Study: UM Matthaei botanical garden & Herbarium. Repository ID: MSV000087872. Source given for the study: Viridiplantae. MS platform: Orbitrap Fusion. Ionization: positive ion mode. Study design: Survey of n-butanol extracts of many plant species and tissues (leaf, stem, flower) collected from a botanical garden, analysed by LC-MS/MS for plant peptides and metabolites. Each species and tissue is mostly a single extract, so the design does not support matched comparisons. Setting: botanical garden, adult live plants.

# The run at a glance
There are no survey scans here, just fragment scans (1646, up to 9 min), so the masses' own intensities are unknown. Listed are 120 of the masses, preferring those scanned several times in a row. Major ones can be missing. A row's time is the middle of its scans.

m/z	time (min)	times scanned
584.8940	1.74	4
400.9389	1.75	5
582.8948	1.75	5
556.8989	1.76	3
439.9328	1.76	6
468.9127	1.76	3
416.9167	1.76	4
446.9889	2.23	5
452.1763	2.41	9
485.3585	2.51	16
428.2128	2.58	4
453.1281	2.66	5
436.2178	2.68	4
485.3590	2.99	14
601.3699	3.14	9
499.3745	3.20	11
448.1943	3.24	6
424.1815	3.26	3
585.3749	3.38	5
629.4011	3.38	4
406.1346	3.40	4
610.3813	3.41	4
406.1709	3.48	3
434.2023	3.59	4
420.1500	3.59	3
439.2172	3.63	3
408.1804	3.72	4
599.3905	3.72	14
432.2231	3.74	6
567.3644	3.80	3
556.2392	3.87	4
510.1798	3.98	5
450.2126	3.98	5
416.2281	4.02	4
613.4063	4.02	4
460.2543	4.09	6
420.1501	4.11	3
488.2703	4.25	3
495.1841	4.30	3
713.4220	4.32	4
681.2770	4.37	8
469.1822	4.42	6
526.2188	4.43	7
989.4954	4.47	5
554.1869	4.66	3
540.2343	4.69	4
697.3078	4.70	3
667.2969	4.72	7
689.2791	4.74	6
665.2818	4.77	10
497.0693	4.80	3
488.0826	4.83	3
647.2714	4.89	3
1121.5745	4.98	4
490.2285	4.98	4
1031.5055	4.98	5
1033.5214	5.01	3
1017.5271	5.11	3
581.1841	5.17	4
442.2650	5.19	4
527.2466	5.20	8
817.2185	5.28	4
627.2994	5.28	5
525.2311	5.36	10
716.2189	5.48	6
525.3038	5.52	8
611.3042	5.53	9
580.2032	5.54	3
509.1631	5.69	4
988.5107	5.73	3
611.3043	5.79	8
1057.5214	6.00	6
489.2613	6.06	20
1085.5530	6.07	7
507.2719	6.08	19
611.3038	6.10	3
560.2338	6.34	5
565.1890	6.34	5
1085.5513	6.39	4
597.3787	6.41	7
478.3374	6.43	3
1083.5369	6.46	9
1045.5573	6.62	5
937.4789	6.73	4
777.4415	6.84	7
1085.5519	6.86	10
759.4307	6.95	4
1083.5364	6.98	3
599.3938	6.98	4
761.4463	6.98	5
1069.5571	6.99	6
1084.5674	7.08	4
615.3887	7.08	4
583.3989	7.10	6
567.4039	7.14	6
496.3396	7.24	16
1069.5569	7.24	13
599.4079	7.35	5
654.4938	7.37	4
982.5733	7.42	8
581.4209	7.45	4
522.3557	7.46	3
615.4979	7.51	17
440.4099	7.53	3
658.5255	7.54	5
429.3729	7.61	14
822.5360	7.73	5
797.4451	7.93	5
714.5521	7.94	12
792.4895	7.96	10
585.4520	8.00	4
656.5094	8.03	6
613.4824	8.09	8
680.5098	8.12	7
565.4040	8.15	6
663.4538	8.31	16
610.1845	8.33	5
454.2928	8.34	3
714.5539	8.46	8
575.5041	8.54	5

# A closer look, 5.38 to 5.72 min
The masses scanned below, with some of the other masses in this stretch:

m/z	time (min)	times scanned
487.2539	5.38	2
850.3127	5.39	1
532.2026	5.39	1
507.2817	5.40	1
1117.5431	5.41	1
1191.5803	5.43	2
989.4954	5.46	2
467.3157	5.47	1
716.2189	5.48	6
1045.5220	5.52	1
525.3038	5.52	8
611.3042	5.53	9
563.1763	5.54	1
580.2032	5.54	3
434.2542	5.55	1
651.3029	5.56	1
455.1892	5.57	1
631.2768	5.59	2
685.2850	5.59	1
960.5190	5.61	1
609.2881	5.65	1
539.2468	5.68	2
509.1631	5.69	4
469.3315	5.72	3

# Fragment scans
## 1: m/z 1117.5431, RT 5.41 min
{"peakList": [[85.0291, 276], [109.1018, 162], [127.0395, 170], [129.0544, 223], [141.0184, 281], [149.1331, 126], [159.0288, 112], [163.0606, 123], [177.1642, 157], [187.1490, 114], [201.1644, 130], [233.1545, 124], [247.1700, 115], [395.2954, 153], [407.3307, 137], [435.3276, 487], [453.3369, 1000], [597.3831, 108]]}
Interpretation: Tentatively CC1OC(OC2C(OC3C(OC4CCC5(C)C(CCC6(C)C5CC=C5C7CC8(C)CC(OC8=O)C7(C)CCC56C)C4(C)CO)OC(C(=O)O)C(O)C3O)OC(CO)C(O)C2OC2OC(CO)C(O)C(O)C2O)C(O)C(O)C1O or a related isomer (C54H84O24, [M+H]+).
Peaks:
  85.0291: C4H5O2+
  109.1018: C8H13+
  127.0395: C6H7O3+
  129.0544: C6H9O3+
  141.0184: C6H5O4+
  149.1331: C11H17+
  159.0288: C6H7O5+
  163.0606: C6H11O5+
  177.1642: C13H21+
  187.1490: C14H19+
  201.1644: C15H21+
  233.1545: C15H21O2+
  247.1700: C16H23O2+
  395.2954: C27H39O2+
  407.3307: C29H43O+
  435.3276: C30H43O2+
  453.3369: C30H45O3+

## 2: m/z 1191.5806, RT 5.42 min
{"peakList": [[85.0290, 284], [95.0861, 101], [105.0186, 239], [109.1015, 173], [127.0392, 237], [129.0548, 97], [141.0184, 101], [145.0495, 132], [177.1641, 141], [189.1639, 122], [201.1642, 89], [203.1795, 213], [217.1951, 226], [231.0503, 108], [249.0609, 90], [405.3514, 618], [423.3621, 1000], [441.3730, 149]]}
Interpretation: The ion is C57H91O26+. Likely class: Prenol lipids.
Peaks:
  85.0290: C4H5O2+
  95.0861: C7H11+
  105.0186: C3H5O4+
  109.1015: C8H13+
  127.0392: C6H7O3+
  129.0548: C6H9O3+
  141.0184: C6H5O4+
  145.0495: C6H9O4+
  177.1641: C13H21+
  189.1639: C14H21+
  201.1642: C15H21+
  203.1795: C15H23+
  217.1951: C16H25+
  231.0503: C9H11O7+
  249.0609: C9H13O8+
  405.3514: C30H45+
  423.3621: C30H47O+
  441.3730: C30H49O2+

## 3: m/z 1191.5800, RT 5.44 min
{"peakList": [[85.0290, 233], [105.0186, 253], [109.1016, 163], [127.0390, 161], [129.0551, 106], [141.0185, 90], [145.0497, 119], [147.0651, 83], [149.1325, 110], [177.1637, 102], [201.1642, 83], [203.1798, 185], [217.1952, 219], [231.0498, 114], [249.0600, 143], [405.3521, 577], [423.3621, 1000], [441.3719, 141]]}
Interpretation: The ion is C57H91O26+. Likely class: Prenol lipids.
Peaks:
  85.0290: C4H5O2+
  105.0186: C3H5O4+
  109.1016: C8H13+
  127.0390: C6H7O3+
  129.0551: C6H9O3+
  141.0185: C6H5O4+
  145.0497: C6H9O4+
  147.0651: C6H11O4+
  149.1325: C11H17+
  177.1637: C13H21+
  201.1642: C15H21+
  203.1798: C15H23+
  217.1952: C16H25+
  231.0498: C9H11O7+
  249.0600: C9H13O8+
  405.3521: C30H45+
  423.3621: C30H47O+
  441.3719: C30H49O2+

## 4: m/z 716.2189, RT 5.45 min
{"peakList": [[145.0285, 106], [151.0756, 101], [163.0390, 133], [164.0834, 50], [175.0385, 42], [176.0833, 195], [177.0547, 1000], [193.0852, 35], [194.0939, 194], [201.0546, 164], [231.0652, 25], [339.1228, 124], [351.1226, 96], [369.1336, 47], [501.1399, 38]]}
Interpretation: Tentative composition C34H38NO16+.
Peaks:
  145.0285: C9H5O2+
  151.0756: C9H11O2+
  163.0390: C9H7O3+
  175.0385: C10H7O3+
  176.0833: C11H12O2+•
  177.0547: C10H9O3+
  194.0939: C11H14O3+•
  201.0546: C12H9O3+
  339.1228: C20H19O5+
  351.1226: C21H19O5+
  369.1336: C21H21O6+

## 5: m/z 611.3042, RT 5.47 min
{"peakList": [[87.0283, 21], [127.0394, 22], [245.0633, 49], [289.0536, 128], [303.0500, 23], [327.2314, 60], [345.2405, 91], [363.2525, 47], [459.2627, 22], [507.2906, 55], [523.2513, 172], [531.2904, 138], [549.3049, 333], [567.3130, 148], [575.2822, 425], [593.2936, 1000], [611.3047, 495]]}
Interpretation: C29H48NaO12+; most likely C29H48O12 as [M+Na]+. No structure assigned. Likely class: Prenol lipids.
Peaks:
  245.0633: C8H14NaO7+
  289.0536: C9H14NaO9+
  327.2314: C22H31O2+
  345.2405: C20H34NaO3+
  523.2513: C25H40NaO10+ (loss of C4H8O2)
  549.3049: C28H46NaO9+ (loss of CH2O3)
  567.3130: C28H48NaO10+ (loss of CO2)
  593.2936: C29H46NaO11+ (loss of H2O)
  611.3047: precursor

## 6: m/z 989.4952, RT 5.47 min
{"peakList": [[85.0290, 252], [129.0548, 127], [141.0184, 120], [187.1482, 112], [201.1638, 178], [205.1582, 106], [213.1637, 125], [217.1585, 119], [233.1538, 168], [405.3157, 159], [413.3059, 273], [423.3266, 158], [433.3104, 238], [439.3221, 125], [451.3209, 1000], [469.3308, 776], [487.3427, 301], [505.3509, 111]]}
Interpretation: Tentatively CC1(C)CCC2(C(=O)OC3OC(CO)C(O)C(O)C3O)CCC3(C)C(=CCC4C5(C)CC(O)C(OC6OC(CO)C(O)C(OC7OC(C(=O)O)C(O)C(O)C7O)C6O)C(C)(CO)C5CCC43C)C2C1 or a related isomer (C48H76O21, [M+H]+). Likely class: Prenol lipids.
Peaks:
  85.0290: C4H5O2+
  129.0548: C6H9O3+
  141.0184: C6H5O4+
  187.1482: C14H19+
  201.1638: C15H21+
  205.1582: C14H21O+
  213.1637: C16H21+
  217.1585: C15H21O+
  233.1538: C15H21O2+
  405.3157: C29H41O+
  413.3059: C27H41O3+
  423.3266: C29H43O2+
  433.3104: C30H41O2+
  439.3221: C29H43O3+
  451.3209: C30H43O3+
  469.3308: C30H45O4+
  487.3427: C30H47O5+

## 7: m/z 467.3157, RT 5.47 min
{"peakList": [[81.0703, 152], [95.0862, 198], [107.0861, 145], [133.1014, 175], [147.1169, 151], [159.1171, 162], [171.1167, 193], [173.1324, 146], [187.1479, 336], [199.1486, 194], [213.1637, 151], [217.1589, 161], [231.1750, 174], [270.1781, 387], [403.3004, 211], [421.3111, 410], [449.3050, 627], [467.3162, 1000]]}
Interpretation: The ion is C30H43O4+.
Peaks:
  81.0703: C6H9+
  95.0862: C7H11+
  107.0861: C8H11+
  133.1014: C10H13+
  147.1169: C11H15+
  159.1171: C12H15+
  171.1167: C13H15+
  173.1324: C13H17+
  187.1479: C14H19+
  199.1486: C15H19+
  213.1637: C16H21+
  217.1589: C15H21O+
  231.1750: C16H23O+
  403.3004: C29H39O+ (loss of CH2O2 + H2O)
  421.3111: C29H41O2+ (loss of CH2O2)
  449.3050: C30H41O3+ (loss of H2O)
  467.3162: precursor

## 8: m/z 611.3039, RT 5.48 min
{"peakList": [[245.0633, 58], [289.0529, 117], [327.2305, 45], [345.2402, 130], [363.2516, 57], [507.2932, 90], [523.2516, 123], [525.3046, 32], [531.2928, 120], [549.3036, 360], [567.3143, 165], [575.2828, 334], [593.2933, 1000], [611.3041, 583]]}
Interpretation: C29H48NaO12+; most likely C29H48O12 as [M+Na]+. No structure assigned. Likely class: Prenol lipids.
Peaks:
  245.0633: C8H14NaO7+
  289.0529: C9H14NaO9+
  327.2305: C20H32NaO2+
  345.2402: C20H34NaO3+
  363.2516: C20H36NaO4+
  507.2932: C26H44NaO8+
  523.2516: C25H40NaO10+ (loss of C4H8O2)
  531.2928: C28H44NaO8+ (loss of CH4O4)
  549.3036: C28H46NaO9+ (loss of CH2O3)
  567.3143: C28H48NaO10+ (loss of CO2)
  593.2933: C29H46NaO11+ (loss of H2O)
  611.3041: precursor

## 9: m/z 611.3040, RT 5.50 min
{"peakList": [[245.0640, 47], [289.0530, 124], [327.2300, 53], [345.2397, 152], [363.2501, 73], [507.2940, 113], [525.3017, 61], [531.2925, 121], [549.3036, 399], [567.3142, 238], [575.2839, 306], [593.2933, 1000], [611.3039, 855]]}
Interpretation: C29H48NaO12+; most likely C29H48O12 as [M+Na]+. No structure assigned. Likely class: Prenol lipids.
Peaks:
  245.0640: C8H14NaO7+
  289.0530: C9H14NaO9+
  327.2300: C20H32NaO2+
  345.2397: C20H34NaO3+
  363.2501: C20H36NaO4+
  531.2925: C28H44NaO8+ (loss of CH4O4)
  549.3036: C28H46NaO9+ (loss of CH2O3)
  567.3142: C28H48NaO10+ (loss of CO2)
  593.2933: C29H46NaO11+ (loss of H2O)
  611.3039: precursor

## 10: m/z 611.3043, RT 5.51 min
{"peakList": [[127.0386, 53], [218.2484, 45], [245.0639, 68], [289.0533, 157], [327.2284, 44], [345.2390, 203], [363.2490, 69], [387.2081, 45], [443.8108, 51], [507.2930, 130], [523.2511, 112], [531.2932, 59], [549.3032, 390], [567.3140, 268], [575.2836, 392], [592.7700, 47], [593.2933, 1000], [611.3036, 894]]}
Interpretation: C29H48NaO12+; most likely C29H48O12 as [M+Na]+. No structure assigned. Likely class: Prenol lipids.
Peaks:
  127.0386: C6H7O3+
  245.0639: C8H14NaO7+
  289.0533: C9H14NaO9+
  507.2930: C26H44NaO8+
  523.2511: C25H40NaO10+ (loss of C4H8O2)
  531.2932: C28H44NaO8+ (loss of CH4O4)
  549.3032: C28H46NaO9+ (loss of CH2O3)
  567.3140: C28H48NaO10+ (loss of CO2)
  593.2933: C29H46NaO11+ (loss of H2O)
  611.3036: precursor

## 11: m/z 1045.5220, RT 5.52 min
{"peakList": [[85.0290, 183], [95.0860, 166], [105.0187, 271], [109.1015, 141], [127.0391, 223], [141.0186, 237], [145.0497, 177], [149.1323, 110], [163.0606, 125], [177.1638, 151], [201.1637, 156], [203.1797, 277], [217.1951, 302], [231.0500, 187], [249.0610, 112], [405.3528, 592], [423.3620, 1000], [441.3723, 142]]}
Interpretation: C51H81O22+; most likely C51H80O22 as [M+H]+. No structure assigned.
Peaks:
  85.0290: C4H5O2+
  95.0860: C7H11+
  105.0187: C3H5O4+
  109.1015: C8H13+
  127.0391: C6H7O3+
  141.0186: C6H5O4+
  145.0497: C6H9O4+
  149.1323: C11H17+
  163.0606: C6H11O5+
  177.1638: C13H21+
  201.1637: C15H21+
  203.1797: C15H23+
  217.1951: C16H25+
  231.0500: C9H11O7+
  249.0610: C9H13O8+
  405.3528: C30H45+
  423.3620: C30H47O+
  441.3723: C30H49O2+

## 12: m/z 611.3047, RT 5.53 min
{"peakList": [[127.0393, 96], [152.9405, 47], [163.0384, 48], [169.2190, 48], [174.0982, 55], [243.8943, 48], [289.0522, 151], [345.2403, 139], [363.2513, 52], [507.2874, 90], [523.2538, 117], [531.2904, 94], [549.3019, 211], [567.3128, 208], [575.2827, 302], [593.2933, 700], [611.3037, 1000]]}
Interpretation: C29H48NaO12+; most likely C29H48O12 as [M+Na]+. No structure assigned. Likely class: Prenol lipids.
Peaks:
  127.0393: C6H7O3+
  163.0384: C9H7O3+
  345.2403: C20H34NaO3+
  363.2513: C20H36NaO4+
  567.3128: C28H48NaO10+ (loss of CO2)
  593.2933: C29H46NaO11+ (loss of H2O)
  611.3037: precursor

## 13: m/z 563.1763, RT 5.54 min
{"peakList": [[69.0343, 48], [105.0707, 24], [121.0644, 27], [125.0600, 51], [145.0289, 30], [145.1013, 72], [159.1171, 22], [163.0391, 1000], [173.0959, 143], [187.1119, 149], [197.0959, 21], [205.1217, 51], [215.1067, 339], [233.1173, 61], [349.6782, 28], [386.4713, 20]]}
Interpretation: Tentative composition C27H31O13+.
Peaks:
  69.0343: C4H5O+
  125.0600: C7H9O2+
  145.1013: C11H13+
  163.0391: C9H7O3+
  173.0959: C12H13O+
  187.1119: C13H15O+
  205.1217: C13H17O2+
  215.1067: C14H15O2+
  233.1173: C14H17O3+

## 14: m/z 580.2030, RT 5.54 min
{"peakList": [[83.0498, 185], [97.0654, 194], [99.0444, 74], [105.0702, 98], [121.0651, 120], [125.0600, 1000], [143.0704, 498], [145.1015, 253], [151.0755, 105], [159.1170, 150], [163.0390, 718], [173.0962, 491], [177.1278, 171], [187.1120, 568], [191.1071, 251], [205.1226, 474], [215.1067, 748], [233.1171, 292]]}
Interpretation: Tentative composition C27H34NO13+.
Peaks:
  83.0498: C5H7O+
  97.0654: C6H9O+
  99.0444: C5H7O2+
  105.0702: C8H9+
  121.0651: C8H9O+
  125.0600: C7H9O2+
  143.0704: C7H11O3+
  145.1015: C11H13+
  151.0755: C9H11O2+
  159.1170: C12H15+
  163.0390: C9H7O3+
  173.0962: C12H13O+
  177.1278: C12H17O+
  187.1120: C13H15O+
  191.1071: C12H15O2+
  205.1226: C13H17O2+
  215.1067: C14H15O2+
  233.1171: C14H17O3+

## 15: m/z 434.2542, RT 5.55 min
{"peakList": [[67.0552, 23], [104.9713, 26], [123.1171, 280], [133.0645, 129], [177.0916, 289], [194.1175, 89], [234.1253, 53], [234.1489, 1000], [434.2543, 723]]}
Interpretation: Tentative formulas, best first: C24H36NO6+, score 0.88. Under C24H36NO6+: assigned product ions: 234.1489 C14H20NO2+, 194.1175 C11H16NO2+, 177.0916 C11H13O2+, 133.0645 C9H9O+, 123.1171 C9H15+. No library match.

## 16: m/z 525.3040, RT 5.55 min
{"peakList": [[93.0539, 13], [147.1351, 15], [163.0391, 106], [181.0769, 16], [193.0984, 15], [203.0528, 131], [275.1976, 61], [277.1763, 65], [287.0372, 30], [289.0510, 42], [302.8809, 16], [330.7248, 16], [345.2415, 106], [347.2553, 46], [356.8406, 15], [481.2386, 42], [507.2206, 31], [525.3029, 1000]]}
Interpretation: C26H46NaO9+; most likely C26H46O9 as [M+Na]+. No structure assigned. Likely class: Prenol lipids. This scan alone may not settle the call.
Peaks:
  93.0539: C3H9O3+
  163.0391: C9H7O3+
  203.0528: C6H12NaO6+
  275.1976: C16H28NaO2+
  287.0372: C9H12NaO9+
  345.2415: C20H34NaO3+
  347.2553: C20H36NaO3+
  525.3029: precursor

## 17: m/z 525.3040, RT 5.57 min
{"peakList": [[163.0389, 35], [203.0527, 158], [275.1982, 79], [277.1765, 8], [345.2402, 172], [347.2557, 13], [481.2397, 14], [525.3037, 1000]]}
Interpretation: C26H46NaO9+; most likely C26H46O9 as [M+Na]+. No structure assigned. Likely class: Prenol lipids.
Peaks:
  163.0389: C9H7O3+
  203.0527: C6H12NaO6+
  275.1982: C16H28NaO2+
  345.2402: C20H34NaO3+
  347.2557: C20H36NaO3+
  481.2397: C23H38NaO9+ (loss of C3H8)
  525.3037: precursor

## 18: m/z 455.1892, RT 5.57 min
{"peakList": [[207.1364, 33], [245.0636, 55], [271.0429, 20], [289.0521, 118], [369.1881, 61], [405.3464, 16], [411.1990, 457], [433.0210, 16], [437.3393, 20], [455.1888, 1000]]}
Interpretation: C20H32NaO10+; most likely C20H32O10 as [M+Na]+. No structure assigned.
Peaks:
  207.1364: C11H20NaO2+
  245.0636: C8H14NaO7+
  271.0429: C9H12NaO8+
  369.1881: C17H30NaO7+ (loss of C3H2O3)
  411.1990: C19H32NaO8+ (loss of CO2)
  455.1888: precursor

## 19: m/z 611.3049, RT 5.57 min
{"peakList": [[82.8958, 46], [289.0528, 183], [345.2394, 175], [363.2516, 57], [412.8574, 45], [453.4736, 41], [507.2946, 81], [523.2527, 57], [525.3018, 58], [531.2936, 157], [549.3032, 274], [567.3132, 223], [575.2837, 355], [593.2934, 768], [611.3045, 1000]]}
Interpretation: C29H48NaO12+; most likely C29H48O12 as [M+Na]+. No structure assigned. Likely class: Prenol lipids.
Peaks:
  289.0528: C9H14NaO9+
  345.2394: C20H34NaO3+
  363.2516: C20H36NaO4+
  531.2936: C28H44NaO8+ (loss of CH4O4)
  549.3032: C28H46NaO9+ (loss of CH2O3)
  567.3132: C28H48NaO10+ (loss of CO2)
  593.2934: C29H46NaO11+ (loss of H2O)
  611.3045: precursor

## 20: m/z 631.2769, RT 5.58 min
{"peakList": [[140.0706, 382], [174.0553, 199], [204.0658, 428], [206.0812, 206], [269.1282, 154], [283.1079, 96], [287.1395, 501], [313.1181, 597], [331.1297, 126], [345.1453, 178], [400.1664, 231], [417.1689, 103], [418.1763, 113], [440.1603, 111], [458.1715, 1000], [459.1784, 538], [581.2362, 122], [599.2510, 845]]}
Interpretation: Tentatively C=CC1=C(C)C(=Cc2[nH]c(C3c4[nH]c(CC5NC(=O)C(C)=C5CCO)c(C)c4C(=O)C3C(=O)OC)c(CCC(=O)O)c2C)NC1=O or a related isomer (C34H38N4O8, [M+H]+). Likely class: Tetrapyrroles and derivatives.
Structure candidates for C34H38N4O8 [M+H]+, most likely first:
  C=CC1=C(C)C(=Cc2[nH]c(C3c4[nH]c(CC5NC(=O)C(C)=C5CCO)c(C)c4C(=O)C3C(=O)OC)c(CCC(=O)O)c2C)NC1=O: 0.43
  C=CC1=C(C)C(c2[nH]c(C3c4[nH]c(Cc5[nH]c(C=O)c(C)c5CCO)c(C)c4C(=O)C3C(=O)OC)c(CCC(=O)O)c2C)NC1=O: 0.04
  not listed: 0.53
Peaks:
  140.0706: C7H10NO2+
  174.0553: C10H8NO2+
  204.0658: C11H10NO3+
  206.0812: C11H12NO3+
  269.1282: C16H17N2O2+
  283.1079: C16H15N2O3+
  287.1395: C16H19N2O3+
  313.1181: C17H17N2O4+
  331.1297: C17H19N2O5+
  345.1453: C18H21N2O5+
  400.1664: C24H22N3O3+
  418.1763: C24H24N3O4+
  440.1603: C26H22N3O4+
  458.1715: C26H24N3O5+
  459.1784: C23H27N2O8+
  599.2510: C33H35N4O7+ (loss of CH4O)

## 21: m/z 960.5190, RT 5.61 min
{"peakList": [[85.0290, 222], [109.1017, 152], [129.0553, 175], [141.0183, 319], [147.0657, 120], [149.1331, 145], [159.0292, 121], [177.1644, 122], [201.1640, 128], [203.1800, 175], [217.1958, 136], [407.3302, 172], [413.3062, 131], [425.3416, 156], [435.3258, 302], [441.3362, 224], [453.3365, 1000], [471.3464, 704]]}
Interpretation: C47H78NO19+; most likely C47H74O19 as [M+NH4]+. No structure assigned. This scan alone may not settle the call.
Peaks:
  85.0290: C4H5O2+
  109.1017: C8H13+
  129.0553: C6H9O3+
  141.0183: C6H5O4+
  147.0657: C6H11O4+
  149.1331: C11H17+
  159.0292: C6H7O5+
  177.1644: C13H21+
  201.1640: C15H21+
  203.1800: C15H23+
  217.1958: C16H25+
  407.3302: C29H43O+
  413.3062: C27H41O3+
  425.3416: C29H45O2+
  435.3258: C30H43O2+
  441.3362: C29H45O3+
  453.3365: C30H45O3+
  471.3464: C30H47O4+

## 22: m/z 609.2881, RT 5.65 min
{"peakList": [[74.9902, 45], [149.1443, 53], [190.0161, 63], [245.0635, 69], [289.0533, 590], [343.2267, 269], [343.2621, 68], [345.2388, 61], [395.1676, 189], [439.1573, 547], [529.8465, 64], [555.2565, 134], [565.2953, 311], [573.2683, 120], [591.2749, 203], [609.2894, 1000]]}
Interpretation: C29H46NaO12+; most likely C29H46O12 as [M+Na]+. No structure assigned.
Peaks:
  245.0635: C8H14NaO7+
  289.0533: C9H14NaO9+
  343.2267: C22H31O3+
  343.2621: C21H36NaO2+
  395.1676: C18H28NaO8+
  439.1573: C19H28NaO10+
  609.2894: precursor

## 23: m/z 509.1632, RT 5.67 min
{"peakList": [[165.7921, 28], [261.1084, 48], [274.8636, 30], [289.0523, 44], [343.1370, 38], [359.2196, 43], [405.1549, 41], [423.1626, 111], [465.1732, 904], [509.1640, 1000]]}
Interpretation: C22H30NaO12+; most likely C22H30O12 as [M+Na]+. No structure assigned.
Peaks:
  289.0523: C9H14NaO9+
  343.1370: C14H24NaO8+
  405.1549: C21H25O8+
  423.1626: C19H28NaO9+ (loss of C3H2O3)
  465.1732: C21H30NaO10+ (loss of CO2)
  509.1640: precursor

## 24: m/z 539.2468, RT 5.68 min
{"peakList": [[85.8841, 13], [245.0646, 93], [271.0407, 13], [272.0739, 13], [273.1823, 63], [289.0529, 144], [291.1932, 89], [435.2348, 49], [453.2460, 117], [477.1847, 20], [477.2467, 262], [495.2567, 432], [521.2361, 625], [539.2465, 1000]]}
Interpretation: C25H40NaO11+; most likely C25H40O11 as [M+Na]+. No structure assigned. Likely class: Prenol lipids.
Peaks:
  273.1823: C16H26NaO2+
  289.0529: C9H14NaO9+
  291.1932: C16H28NaO3+
  435.2348: C22H36NaO7+
  453.2460: C22H38NaO8+ (loss of C3H2O3)
  477.2467: C24H38NaO8+ (loss of CH2O3)
  495.2567: C24H40NaO9+ (loss of CO2)
  521.2361: C25H38NaO10+ (loss of H2O)
  539.2465: precursor

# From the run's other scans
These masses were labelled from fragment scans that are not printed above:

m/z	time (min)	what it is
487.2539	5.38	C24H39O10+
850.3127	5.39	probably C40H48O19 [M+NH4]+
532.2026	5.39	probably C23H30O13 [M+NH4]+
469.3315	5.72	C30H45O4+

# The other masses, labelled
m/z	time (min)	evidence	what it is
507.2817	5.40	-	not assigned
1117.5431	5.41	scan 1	tentatively CC1OC(OC2C(OC3C(OC4CCC5(C)C(CCC6(C)C5CC=C5C7CC8(C)CC(OC8=O)C7(C)CCC56C)C4(C)CO)OC(C(=O)O)C(O)C3O)OC(CO)C(O)C2OC2OC(CO)C(O)C(O)C2O)C(O)C(O)C1O or an isomer, C54H84O24 [M+H]+
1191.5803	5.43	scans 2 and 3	C57H91O26+
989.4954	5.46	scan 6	tentatively CC1(C)CCC2(C(=O)OC3OC(CO)C(O)C(O)C3O)CCC3(C)C(=CCC4C5(C)CC(O)C(OC6OC(CO)C(O)C(OC7OC(C(=O)O)C(O)C(O)C7O)C6O)C(C)(CO)C5CCC43C)C2C1 or an isomer, C48H76O21 [M+H]+
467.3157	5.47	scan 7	C30H43O4+
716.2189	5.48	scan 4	tentatively C34H38NO16+
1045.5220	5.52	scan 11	probably C51H80O22 [M+H]+
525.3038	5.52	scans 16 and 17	probably C26H46O9 [M+Na]+
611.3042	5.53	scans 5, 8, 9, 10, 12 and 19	probably C29H48O12 [M+Na]+
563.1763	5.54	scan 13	tentatively C27H31O13+
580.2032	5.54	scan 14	tentatively C27H34NO13+
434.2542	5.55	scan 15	not assigned
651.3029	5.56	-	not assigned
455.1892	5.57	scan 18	probably C20H32O10 [M+Na]+
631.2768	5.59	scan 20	tentatively C=CC1=C(C)C(=Cc2[nH]c(C3c4[nH]c(CC5NC(=O)C(C)=C5CCO)c(C)c4C(=O)C3C(=O)OC)c(CCC(=O)O)c2C)NC1=O or an isomer, C34H38N4O8 [M+H]+
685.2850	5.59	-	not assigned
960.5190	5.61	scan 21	probably C47H74O19 [M+NH4]+
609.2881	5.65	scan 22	probably C29H46O12 [M+Na]+
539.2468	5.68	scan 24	probably C25H40O11 [M+Na]+
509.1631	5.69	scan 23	probably C22H30O12 [M+Na]+